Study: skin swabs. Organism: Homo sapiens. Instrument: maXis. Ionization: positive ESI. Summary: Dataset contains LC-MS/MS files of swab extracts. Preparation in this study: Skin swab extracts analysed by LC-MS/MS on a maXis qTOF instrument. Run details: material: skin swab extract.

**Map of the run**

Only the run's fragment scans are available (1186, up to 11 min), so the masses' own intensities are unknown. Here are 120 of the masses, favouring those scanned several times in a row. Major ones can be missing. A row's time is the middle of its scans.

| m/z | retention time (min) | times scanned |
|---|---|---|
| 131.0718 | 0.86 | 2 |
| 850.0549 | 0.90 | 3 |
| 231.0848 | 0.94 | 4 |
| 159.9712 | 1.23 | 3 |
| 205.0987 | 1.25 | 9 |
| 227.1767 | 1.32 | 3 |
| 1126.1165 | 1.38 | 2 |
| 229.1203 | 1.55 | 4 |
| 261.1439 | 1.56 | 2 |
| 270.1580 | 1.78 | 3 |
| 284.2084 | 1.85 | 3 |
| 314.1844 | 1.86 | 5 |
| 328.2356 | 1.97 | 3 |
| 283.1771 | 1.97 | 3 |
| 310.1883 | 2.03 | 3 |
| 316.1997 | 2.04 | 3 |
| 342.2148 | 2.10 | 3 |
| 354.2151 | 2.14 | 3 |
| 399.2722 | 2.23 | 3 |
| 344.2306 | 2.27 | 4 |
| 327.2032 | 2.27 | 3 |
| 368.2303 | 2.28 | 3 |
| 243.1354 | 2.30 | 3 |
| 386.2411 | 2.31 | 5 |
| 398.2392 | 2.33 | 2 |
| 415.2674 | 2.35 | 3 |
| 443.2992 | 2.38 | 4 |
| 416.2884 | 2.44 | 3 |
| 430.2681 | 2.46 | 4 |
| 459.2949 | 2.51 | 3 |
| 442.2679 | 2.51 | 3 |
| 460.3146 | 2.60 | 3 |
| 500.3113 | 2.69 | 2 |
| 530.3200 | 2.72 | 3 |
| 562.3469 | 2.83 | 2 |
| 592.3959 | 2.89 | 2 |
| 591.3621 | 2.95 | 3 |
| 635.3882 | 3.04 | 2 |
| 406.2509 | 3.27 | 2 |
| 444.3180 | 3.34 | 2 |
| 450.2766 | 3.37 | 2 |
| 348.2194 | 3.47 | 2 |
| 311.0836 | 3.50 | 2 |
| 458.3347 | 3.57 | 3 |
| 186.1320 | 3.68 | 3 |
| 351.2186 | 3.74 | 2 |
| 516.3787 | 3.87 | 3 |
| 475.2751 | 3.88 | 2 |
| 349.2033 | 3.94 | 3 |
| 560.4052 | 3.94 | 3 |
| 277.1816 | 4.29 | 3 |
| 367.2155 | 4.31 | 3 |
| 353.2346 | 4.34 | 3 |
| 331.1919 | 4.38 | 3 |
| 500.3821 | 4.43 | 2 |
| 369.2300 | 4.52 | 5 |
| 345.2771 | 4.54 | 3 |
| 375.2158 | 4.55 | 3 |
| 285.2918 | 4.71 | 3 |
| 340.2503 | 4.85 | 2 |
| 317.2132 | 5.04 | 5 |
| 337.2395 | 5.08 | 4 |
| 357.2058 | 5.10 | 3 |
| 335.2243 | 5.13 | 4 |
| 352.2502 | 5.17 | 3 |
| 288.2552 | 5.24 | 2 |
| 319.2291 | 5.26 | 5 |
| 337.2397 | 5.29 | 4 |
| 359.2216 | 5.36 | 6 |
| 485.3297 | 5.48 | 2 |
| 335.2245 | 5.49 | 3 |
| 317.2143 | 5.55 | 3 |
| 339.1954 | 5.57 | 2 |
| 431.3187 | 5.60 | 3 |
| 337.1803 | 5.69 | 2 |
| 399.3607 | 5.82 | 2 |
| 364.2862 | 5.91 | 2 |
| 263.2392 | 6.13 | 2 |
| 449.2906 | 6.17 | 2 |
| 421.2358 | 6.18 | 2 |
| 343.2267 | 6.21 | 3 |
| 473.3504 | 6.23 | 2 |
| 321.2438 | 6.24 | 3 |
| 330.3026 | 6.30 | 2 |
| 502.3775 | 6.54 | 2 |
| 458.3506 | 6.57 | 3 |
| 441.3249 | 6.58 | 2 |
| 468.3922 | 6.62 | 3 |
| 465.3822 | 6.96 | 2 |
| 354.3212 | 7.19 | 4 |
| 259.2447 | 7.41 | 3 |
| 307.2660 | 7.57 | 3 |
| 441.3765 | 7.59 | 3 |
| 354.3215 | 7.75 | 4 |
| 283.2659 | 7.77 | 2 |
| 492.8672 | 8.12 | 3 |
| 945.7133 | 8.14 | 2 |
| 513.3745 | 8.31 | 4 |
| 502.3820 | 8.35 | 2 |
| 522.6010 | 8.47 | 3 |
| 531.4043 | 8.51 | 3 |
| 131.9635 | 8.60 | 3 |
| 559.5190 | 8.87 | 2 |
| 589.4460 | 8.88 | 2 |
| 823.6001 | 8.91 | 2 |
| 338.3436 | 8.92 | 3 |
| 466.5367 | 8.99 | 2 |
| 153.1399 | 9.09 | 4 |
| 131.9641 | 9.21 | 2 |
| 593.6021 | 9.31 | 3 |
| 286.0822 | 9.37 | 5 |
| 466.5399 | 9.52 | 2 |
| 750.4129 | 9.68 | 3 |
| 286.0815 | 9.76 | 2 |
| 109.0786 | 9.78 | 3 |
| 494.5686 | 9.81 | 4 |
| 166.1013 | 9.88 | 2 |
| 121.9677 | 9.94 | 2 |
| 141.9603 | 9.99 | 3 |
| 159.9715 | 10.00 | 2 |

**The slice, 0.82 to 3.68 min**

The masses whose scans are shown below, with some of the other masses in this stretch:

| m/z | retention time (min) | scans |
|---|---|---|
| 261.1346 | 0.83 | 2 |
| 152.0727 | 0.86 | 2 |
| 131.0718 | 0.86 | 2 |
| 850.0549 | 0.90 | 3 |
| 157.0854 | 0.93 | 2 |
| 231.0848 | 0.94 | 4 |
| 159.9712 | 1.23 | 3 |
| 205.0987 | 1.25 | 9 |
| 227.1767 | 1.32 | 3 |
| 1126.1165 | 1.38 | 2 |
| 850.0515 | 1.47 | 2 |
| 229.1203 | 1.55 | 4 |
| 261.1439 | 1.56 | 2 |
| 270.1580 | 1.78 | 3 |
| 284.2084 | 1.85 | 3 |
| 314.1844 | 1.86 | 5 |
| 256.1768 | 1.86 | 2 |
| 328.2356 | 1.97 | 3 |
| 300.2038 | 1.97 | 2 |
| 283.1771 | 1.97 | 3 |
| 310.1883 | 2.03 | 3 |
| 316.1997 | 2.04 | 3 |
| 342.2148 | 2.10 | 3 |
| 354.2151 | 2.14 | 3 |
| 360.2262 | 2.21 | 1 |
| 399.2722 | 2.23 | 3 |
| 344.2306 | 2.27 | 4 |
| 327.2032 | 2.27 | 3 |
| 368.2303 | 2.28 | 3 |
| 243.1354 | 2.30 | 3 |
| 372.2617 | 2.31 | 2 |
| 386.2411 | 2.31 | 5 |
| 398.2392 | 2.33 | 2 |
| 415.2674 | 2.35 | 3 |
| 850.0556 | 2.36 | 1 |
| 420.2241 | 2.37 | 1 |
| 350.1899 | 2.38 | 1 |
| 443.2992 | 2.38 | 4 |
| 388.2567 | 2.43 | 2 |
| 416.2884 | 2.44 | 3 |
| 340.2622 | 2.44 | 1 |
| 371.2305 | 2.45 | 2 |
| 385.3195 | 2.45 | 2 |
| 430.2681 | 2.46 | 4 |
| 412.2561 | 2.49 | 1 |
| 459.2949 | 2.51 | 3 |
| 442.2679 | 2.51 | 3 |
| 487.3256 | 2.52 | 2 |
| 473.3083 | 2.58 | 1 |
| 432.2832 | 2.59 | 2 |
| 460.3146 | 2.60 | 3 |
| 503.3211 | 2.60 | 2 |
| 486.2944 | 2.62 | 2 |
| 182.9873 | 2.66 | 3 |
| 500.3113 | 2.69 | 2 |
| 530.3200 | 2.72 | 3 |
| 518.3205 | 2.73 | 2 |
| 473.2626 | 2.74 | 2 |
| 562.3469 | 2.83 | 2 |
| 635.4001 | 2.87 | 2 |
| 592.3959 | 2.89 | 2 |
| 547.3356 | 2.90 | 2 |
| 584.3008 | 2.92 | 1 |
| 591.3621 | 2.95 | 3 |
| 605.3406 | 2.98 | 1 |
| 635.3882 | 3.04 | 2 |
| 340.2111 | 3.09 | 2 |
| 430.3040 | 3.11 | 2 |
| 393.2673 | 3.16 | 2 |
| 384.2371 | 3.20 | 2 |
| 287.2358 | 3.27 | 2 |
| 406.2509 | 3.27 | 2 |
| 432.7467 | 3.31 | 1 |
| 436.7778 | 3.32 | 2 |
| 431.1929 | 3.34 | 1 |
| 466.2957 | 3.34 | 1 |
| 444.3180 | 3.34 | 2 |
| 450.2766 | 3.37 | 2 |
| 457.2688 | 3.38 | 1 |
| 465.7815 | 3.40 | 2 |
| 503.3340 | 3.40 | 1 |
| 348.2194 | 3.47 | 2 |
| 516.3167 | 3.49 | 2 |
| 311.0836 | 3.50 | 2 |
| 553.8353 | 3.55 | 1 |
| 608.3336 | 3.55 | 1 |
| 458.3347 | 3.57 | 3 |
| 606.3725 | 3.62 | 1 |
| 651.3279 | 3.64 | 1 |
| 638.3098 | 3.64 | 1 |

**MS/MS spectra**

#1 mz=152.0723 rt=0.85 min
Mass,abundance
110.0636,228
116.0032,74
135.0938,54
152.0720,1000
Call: Composition C8H10NO2+; not identified further. A better scan would help confirm this.

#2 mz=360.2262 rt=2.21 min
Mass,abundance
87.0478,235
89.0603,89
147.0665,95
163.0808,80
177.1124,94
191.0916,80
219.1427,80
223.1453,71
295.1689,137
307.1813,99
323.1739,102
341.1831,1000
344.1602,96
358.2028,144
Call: Fragments with one fitting formula: 89.0603 C4H9O2+. Formula: undetermined. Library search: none.

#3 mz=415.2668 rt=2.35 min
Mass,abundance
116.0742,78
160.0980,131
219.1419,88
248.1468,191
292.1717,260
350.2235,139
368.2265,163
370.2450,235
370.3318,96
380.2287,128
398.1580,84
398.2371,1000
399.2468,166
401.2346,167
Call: Ion formula probably C17H39N2O9+. This ion alone may not settle the call.
Peak formulas, by exact mass:
  398.2371: C17H36NO9+ (loss of NH3)
  380.2287: C17H34NO8+ (loss of H2O + NH3)
  370.2450: C16H36NO8+ (loss of CH3NO)
  368.2265: C16H34NO8+ (loss of CH5NO)
  160.0980: C7H14NO3+

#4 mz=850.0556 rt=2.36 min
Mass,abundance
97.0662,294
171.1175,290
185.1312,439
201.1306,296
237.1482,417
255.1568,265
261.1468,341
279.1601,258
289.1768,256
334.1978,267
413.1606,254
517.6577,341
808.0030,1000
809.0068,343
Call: Mass differences fit C3H6 to 808.0030. Fragments with one fitting formula: 97.0662 C6H9O+. Formula: undetermined. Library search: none.

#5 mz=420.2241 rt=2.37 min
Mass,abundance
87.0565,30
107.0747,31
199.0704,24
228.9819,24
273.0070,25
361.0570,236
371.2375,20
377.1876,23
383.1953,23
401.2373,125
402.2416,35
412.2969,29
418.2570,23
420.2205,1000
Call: Ion formula probably C17H35NNaO9+. This ion alone may not settle the call.

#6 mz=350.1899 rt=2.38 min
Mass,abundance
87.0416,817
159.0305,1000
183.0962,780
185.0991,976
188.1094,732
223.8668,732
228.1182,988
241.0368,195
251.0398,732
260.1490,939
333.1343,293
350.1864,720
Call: Candidate ion formulas, none certain: C18H28N3O2S+ 0.17. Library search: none.

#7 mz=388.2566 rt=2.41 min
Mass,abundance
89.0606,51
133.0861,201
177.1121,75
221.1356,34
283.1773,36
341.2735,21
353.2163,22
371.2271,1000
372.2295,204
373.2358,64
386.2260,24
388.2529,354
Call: [M+NH4]+ of C16H34O9, probably Octaethylene glycol, OCCOCCOCCOCCOCCOCCOCCOCCO.
Peak formulas, by exact mass:
  388.2529: C16H38NO9+ precursor
  371.2271: C16H35O9+ (loss of NH3)
  177.1121: C8H17O4+
  133.0861: C6H13O3+
  89.0606: C4H9O2+
Candidates for C16H34O9 [M+NH4]+, with the chance of each:
  Octaethylene glycol, OCCOCCOCCOCCOCCOCCOCCOCCO 88%
  not listed 12%

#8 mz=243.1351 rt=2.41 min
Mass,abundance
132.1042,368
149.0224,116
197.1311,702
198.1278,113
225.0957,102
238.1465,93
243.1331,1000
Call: Ion formula probably C11H19N2O4+. A better scan would help confirm this.

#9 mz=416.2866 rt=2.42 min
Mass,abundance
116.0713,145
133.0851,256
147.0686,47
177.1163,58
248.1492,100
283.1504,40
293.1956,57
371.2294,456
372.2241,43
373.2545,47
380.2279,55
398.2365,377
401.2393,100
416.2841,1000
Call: Mass differences fit C2H7N to 371.2294. Fragments with one fitting formula: 116.0713 C5H10NO2+. Formula: undetermined. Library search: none.

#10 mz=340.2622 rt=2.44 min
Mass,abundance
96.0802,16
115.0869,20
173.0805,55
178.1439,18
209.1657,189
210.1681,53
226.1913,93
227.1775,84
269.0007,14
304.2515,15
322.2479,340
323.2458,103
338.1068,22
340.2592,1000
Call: [M+H]+ of C18H33N3O3, probably O=C1CCCCCNC(=O)CCCCCNC(=O)CCCCCN1.
Peak formulas, by exact mass:
  340.2592: C18H34N3O3+ precursor
  322.2479: C18H32N3O2+ (loss of H2O)
  226.1913: C12H24N3O+ (loss of C6H10O2)
  209.1657: C12H21N2O+ (loss of C6H13NO2)
  178.1439: C8H20NO3+ (loss of C10H14N2)
  115.0869: C5H11N2O+
  96.0802: C6H10N+
Candidates for C18H33N3O3 [M+H]+, with the chance of each:
  O=C1CCCCCNC(=O)CCCCCNC(=O)CCCCCN1 73%
  not listed 27%

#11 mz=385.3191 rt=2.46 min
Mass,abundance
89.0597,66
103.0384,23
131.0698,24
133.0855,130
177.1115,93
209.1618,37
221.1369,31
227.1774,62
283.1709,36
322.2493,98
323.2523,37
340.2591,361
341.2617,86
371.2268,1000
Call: Mass differences fit C2H7N to 340.2591. Fragments with one fitting formula: 89.0597 C4H9O2+. Formula: undetermined. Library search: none.

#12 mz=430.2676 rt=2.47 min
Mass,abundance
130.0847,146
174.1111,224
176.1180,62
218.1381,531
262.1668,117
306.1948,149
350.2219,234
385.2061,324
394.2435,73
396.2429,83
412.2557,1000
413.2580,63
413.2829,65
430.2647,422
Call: Mass differences fit H2O to 412.2557, C2H7N to 385.2061. Candidate ion formulas, none certain: C22H37N3NaO4+ 0.13. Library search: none.

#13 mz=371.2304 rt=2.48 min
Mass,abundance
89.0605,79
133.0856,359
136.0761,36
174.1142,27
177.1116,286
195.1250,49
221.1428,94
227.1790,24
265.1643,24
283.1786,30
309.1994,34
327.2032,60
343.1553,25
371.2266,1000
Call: Appears at about the same time as scan 7, and together they fit one molecule, C16H34O9, as [M+NH4]+ there and [M+H]+ here. So this ion is probably C16H35O9+.
Peak formulas, by exact mass:
  371.2266: C16H35O9+ precursor
  327.2032: C14H31O8+ (loss of C2H4O)
  265.1643: C12H25O6+ (loss of C4H10O3)
  177.1116: C8H17O4+ (loss of C8H18O5)
  133.0856: C6H13O3+
  89.0605: C4H9O2+

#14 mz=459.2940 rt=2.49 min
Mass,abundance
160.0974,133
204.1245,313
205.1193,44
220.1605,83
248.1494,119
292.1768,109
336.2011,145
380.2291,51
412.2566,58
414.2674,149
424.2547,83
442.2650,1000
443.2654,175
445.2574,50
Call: Mass differences fit NH3 to 442.2650. Candidate ion formulas, none certain: C25H39N4O4+ 0.35. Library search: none.

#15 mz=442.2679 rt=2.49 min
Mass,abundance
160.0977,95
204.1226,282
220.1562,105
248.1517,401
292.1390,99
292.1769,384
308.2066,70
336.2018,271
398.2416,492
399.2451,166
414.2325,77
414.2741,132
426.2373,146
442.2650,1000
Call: Ion C19H40NO10+, likely [M+H]+ of C19H39NO10; structure open. A better scan would help confirm this.
Peak formulas, by exact mass:
  442.2650: C19H40NO10+ precursor
  426.2373: C18H36NO10+ (loss of CH4)
  414.2741: C18H40NO9+ (loss of CO)
  414.2325: C17H36NO10+ (loss of C2H4)
  398.2416: C17H36NO9+ (loss of C2H4O)
  336.2018: C15H30NO7+ (loss of C4H10O3)
  308.2066: C14H30NO6+ (loss of C5H10O4)
  292.1769: C13H26NO6+ (loss of C6H14O4)
  248.1517: C11H22NO5+ (loss of C8H18O5)
  220.1562: C10H22NO4+
  204.1226: C9H18NO4+
  160.0977: C7H14NO3+
Candidates for C19H39NO10 [M+H]+, with the chance of each:
  O=CN(CCOCCOCCOCCO)CCOCCOCCOCCOCCO (in silico) 13%
  not listed 87%

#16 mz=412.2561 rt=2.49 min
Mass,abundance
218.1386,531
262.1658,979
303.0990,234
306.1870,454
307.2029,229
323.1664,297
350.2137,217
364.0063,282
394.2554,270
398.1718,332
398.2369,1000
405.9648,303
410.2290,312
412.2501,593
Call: Ion formula probably C18H38NO9+. This ion alone may not settle the call.
Peak formulas, by exact mass:
  412.2501: C18H38NO9+ precursor
  398.2369: C17H36NO9+ (loss of CH2)
  350.2137: C16H32NO7+ (loss of C2H6O2)
  323.1664: C14H27O8+ (loss of C4H11NO)
  262.1658: C12H24NO5+ (loss of C6H14O4)
  218.1386: C10H20NO4+ (loss of C8H18O5)

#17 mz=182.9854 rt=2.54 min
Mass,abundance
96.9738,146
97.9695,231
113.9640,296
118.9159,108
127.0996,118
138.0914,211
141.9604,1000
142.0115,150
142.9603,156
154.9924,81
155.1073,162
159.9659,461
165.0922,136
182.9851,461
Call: Reads as inorganic or metal-containing ion.

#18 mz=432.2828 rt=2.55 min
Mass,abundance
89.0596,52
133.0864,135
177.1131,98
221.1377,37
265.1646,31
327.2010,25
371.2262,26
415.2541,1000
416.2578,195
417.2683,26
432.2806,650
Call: [M+NH4]+ of C18H38O10, probably Nonaethylene glycol, OCCOCCOCCOCCOCCOCCOCCOCCOCCO. Class: Organooxygen compounds.
Peak formulas, by exact mass:
  432.2806: C18H42NO10+ precursor
  415.2541: C18H39O10+ (loss of NH3)
  177.1131: C8H17O4+
  133.0864: C6H13O3+
  89.0596: C4H9O2+
Candidates for C18H38O10 [M+NH4]+, with the chance of each:
  Nonaethylene glycol, OCCOCCOCCOCCOCCOCCOCCOCCOCCO 86%
  not listed 14%

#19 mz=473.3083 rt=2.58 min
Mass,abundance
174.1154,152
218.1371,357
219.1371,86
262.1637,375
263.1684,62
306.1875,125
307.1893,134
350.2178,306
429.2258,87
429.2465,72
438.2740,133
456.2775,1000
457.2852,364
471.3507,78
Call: Ion formula probably C20H45N2O10+. This ion alone may not settle the call.
Peak formulas, by exact mass:
  456.2775: C20H42NO10+ (loss of NH3)
  438.2740: C20H40NO9+ (loss of H2O + NH3)
  429.2465: C17H37N2O10+ (loss of C3H8)
  219.1371: C14H19O2+
  218.1371: C10H20NO4+

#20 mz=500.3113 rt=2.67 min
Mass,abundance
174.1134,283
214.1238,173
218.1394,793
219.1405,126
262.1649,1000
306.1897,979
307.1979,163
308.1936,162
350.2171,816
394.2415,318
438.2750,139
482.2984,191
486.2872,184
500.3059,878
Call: Ion formula probably C22H46NO11+. This ion alone may not settle the call.
Peak formulas, by exact mass:
  500.3059: C22H46NO11+ precursor
  486.2872: C21H44NO11+ (loss of CH2)
  482.2984: C22H44NO10+ (loss of H2O)
  394.2415: C18H36NO8+ (loss of C4H10O3)
  350.2171: C16H32NO7+ (loss of C6H14O4)
  306.1897: C14H28NO6+ (loss of C8H18O5)
  262.1649: C12H24NO5+
  218.1394: C10H20NO4+
  214.1238: C14H16NO+
  174.1134: C8H16NO3+

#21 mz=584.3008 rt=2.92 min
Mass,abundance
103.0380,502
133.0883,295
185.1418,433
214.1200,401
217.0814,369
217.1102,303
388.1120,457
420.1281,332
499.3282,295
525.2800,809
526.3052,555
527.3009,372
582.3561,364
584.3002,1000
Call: Fragments with one fitting formula: 103.0380 C4H7O3+. Candidate ion formulas, none certain: C29H47NO9P+ 0.09. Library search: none.

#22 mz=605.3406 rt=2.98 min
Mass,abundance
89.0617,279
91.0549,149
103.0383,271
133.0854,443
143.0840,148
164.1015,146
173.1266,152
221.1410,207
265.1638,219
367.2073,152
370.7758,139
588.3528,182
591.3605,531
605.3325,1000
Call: Fragments with one fitting formula: 103.0383 C4H7O3+. Formula: undetermined. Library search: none.

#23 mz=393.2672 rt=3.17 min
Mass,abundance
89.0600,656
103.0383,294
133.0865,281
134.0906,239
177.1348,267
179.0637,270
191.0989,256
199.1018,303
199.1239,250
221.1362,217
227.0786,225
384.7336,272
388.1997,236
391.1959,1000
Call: Fragments with one fitting formula: 103.0383 C4H7O3+, 89.0600 C4H9O2+. Formula: undetermined. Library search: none.

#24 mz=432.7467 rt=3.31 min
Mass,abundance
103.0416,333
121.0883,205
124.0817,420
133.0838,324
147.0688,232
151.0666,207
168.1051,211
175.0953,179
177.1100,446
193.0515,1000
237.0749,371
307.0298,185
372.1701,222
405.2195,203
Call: Formula: undetermined. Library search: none.

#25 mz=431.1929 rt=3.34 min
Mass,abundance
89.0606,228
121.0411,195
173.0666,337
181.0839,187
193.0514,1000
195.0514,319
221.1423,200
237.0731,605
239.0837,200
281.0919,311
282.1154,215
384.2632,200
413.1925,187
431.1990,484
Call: Ion formula probably C20H31O10+. This ion alone may not settle the call.

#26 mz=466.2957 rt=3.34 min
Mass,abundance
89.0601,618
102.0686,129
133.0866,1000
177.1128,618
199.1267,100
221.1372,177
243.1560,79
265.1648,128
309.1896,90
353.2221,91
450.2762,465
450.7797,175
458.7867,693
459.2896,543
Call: Fragments with one fitting formula: 89.0601 C4H9O2+. Formula: undetermined. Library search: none.

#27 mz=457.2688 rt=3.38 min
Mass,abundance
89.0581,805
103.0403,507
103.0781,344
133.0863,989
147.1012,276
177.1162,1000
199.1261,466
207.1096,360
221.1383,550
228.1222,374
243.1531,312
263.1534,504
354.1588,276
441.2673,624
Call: Fragments with one fitting formula: 89.0581 C4H9O2+. Formula: undetermined. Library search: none.

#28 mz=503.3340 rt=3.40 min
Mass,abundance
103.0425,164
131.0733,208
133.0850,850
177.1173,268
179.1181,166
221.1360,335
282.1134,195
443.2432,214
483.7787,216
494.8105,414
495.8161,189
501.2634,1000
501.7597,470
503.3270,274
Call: Formula: undetermined. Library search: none.

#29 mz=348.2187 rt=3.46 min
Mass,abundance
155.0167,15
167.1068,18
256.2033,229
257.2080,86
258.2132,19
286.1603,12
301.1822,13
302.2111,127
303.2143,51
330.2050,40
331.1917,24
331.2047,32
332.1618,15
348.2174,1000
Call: Mass differences fit NH3 to 331.1917, CH2O2 to 302.2111. Candidate ion formulas, none certain: C20H30NO4+ 0.85. The first would be C20H29NO4 as [M+H]+. Assuming C20H30NO4+: assigned product ions: 331.1917 C20H27O4+, 330.2050 C20H28NO3+, 302.2111 C19H28NO2+, 301.1822 C19H25O3+, 167.1068 C10H15O2+. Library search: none.

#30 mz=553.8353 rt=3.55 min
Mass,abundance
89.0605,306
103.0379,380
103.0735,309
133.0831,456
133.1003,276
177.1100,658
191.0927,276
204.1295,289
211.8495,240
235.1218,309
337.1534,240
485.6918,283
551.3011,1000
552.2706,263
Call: Fragments with one fitting formula: 103.0379 C4H7O3+, 89.0605 C4H9O2+. Formula: undetermined. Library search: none.

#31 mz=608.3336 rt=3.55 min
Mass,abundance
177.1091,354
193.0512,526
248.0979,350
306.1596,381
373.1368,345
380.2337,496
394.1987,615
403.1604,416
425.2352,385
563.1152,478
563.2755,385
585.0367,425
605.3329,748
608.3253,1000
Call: Mass differences fit C2H7N to 563.2755. Formula: undetermined. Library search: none.

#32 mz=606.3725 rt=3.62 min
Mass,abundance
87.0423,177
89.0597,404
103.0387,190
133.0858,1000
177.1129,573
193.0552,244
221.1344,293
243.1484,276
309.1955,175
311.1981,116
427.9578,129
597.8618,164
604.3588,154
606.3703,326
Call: Fragments with one fitting formula: 89.0597 C4H9O2+, 87.0423 C4H7O2+. Formula: undetermined. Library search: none.

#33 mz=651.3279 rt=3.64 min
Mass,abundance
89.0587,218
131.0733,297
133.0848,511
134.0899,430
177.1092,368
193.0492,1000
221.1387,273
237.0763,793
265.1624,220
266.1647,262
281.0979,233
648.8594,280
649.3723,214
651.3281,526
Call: Fragments with one fitting formula: 89.0587 C4H9O2+. Formula: undetermined. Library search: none.

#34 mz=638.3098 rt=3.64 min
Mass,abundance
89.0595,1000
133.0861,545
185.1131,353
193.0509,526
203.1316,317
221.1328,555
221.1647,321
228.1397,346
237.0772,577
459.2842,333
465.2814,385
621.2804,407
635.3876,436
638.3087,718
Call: Mass differences fit NH3 to 621.2804. Fragments with one fitting formula: 89.0595 C4H9O2+. Formula: undetermined. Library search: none.

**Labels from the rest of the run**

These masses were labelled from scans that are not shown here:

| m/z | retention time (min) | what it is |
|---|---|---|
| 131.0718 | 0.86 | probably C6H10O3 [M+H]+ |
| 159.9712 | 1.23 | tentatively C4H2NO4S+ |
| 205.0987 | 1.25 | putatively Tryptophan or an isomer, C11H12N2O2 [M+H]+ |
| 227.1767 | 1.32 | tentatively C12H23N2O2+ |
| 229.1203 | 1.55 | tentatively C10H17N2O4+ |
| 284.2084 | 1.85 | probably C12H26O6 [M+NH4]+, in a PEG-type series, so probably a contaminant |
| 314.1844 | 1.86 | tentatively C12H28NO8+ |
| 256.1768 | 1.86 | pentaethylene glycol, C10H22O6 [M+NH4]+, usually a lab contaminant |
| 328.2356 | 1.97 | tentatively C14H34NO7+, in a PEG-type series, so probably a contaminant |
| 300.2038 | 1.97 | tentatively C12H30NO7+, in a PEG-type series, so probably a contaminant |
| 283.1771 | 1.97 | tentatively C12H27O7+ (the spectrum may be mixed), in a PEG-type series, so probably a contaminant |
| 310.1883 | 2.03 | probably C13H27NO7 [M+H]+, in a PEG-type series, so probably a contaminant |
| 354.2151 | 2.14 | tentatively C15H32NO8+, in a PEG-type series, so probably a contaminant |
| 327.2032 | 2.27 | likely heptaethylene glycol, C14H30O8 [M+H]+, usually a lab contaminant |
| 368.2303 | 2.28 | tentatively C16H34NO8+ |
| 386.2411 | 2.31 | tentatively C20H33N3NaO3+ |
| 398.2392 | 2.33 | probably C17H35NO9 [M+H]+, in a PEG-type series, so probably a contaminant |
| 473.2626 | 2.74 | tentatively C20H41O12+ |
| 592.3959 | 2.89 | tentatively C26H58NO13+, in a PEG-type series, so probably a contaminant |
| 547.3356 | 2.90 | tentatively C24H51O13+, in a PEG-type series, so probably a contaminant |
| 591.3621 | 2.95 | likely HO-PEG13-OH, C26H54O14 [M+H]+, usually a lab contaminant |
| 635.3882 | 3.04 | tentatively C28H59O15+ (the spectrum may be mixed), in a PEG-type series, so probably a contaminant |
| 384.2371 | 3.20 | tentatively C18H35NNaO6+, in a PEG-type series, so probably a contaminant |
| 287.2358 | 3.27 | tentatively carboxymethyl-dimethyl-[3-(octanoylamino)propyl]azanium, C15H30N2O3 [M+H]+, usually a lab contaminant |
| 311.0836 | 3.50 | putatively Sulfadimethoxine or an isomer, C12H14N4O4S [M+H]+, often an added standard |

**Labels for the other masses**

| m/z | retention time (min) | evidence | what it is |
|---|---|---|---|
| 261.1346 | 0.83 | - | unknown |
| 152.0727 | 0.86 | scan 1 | probably C8H10NO2+ |
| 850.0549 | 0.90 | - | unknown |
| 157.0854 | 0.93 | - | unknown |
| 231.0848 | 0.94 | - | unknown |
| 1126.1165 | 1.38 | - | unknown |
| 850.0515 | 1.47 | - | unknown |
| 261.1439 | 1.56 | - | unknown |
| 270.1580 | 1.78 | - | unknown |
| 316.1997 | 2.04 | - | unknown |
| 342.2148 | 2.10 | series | probably a PEG-type polymer or detergent, one of a series with steps of C2H4O |
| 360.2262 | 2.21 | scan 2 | unknown |
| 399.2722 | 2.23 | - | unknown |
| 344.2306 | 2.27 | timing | probably [M+NH4]+ of the molecule that gives 327.2032 (likely heptaethylene glycol), usually a lab contaminant |
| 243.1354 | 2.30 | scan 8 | tentatively C11H19N2O4+ |
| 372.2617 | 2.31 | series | probably a PEG-type polymer or detergent, one of a series with steps of C2H4O |
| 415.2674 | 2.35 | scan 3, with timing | probably [M+NH4]+ of the molecule that gives 398.2392 (C17H35NO9), in a PEG-type series, so probably a contaminant |
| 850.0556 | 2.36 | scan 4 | unknown |
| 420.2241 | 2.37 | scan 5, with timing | probably [M+Na]+ of the molecule that gives 398.2392 (C17H35NO9), in a PEG-type series, so probably a contaminant |
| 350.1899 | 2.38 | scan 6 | unknown |
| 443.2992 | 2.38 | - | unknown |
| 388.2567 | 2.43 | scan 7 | likely Octaethylene glycol, C16H34O9 [M+NH4]+, usually a lab contaminant |
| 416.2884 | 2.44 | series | probably a PEG-type polymer or detergent, one of a series with steps of C2H4O |
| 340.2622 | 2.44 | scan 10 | likely O=C1CCCCCNC(=O)CCCCCNC(=O)CCCCCN1, C18H33N3O3 [M+H]+, usually a lab contaminant |
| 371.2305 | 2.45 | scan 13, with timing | probably [M+H]+ of the molecule that gives 388.2567 (likely Octaethylene glycol), usually a lab contaminant |
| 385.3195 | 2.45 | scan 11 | unknown |
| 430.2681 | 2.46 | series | probably a PEG-type polymer or detergent, one of a series with steps of C2H4O |
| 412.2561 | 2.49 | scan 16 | tentatively C18H38NO9+ |
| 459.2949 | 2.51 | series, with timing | probably [M+NH4]+ of the molecule that gives 442.2679 (C19H39NO10), in a PEG-type series, so probably a contaminant |
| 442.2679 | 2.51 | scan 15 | probably C19H39NO10 [M+H]+, in a PEG-type series, so probably a contaminant |
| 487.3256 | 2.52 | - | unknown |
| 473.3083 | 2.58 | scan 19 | tentatively C20H45N2O10+ |
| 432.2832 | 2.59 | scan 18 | likely Nonaethylene glycol, C18H38O10 [M+NH4]+, usually a lab contaminant |
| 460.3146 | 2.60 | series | probably a PEG-type polymer or detergent, one of a series with steps of C2H4O |
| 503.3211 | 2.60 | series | probably a PEG-type polymer or detergent, one of a series with steps of C2H4O |
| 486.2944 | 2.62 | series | probably a PEG-type polymer or detergent, one of a series with steps of C2H4O |
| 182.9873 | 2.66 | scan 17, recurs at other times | probably an inorganic or metal-containing ion (perhaps background, or a peak's tail) |
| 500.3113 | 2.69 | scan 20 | tentatively C22H46NO11+ |
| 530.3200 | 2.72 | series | probably a PEG-type polymer or detergent, one of a series with steps of C2H4O |
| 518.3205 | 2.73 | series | probably a PEG-type polymer or detergent, one of a series with steps of C2H4O |
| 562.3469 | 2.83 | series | probably a PEG-type polymer or detergent, one of a series with steps of C2H4O |
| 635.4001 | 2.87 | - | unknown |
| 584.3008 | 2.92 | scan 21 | unknown |
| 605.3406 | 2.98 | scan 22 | unknown |
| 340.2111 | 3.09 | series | probably a PEG-type polymer or detergent, one of a series with steps of C2H4O |
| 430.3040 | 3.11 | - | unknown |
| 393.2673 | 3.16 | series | probably a PEG-type polymer or detergent, one of a series with steps of C2H4O |
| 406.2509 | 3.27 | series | probably a PEG-type polymer or detergent, one of a series with steps of C2H4O |
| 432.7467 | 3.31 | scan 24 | unknown |
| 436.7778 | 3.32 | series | probably a PEG-type polymer or detergent, one of a series with steps of C2H4O |
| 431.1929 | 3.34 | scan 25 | tentatively C20H31O10+ |
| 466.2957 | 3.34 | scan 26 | unknown |
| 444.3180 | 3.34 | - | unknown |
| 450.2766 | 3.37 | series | probably a PEG-type polymer or detergent, one of a series with steps of C2H4O |
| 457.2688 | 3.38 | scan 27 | unknown |
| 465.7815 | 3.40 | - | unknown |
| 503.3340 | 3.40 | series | probably a PEG-type polymer or detergent, one of a series with steps of C2H4O |
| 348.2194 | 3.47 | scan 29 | unknown |
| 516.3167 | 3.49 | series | probably a PEG-type polymer or detergent, one of a series with steps of C2H4O |
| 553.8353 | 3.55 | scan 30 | unknown |
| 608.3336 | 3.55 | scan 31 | unknown |
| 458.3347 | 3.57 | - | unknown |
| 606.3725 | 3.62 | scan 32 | unknown |
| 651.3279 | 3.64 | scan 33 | unknown |
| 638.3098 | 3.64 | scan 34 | unknown |

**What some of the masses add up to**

- At 2.27 min, 2 masses probably come from one molecule, likely heptaethylene glycol (C14H30O8), usually a lab contaminant: 327.2032 [M+H]+ and 344.2306 [M+NH4]+.
- At 2.33 min, 3 masses probably come from one molecule, C17H35NO9, in a PEG-type series, so probably a contaminant: 398.2392 [M+H]+, 420.2241 [M+Na]+ and 415.2674 [M+NH4]+.
- At 2.43 min, 2 masses probably come from one molecule, likely Octaethylene glycol (C16H34O9), usually a lab contaminant: 388.2567 [M+NH4]+ and 371.2305 [M+H]+.
- At 2.51 min, 2 masses probably come from one molecule, C19H39NO10, in a PEG-type series, so probably a contaminant: 442.2679 [M+H]+ and 459.2949 [M+NH4]+.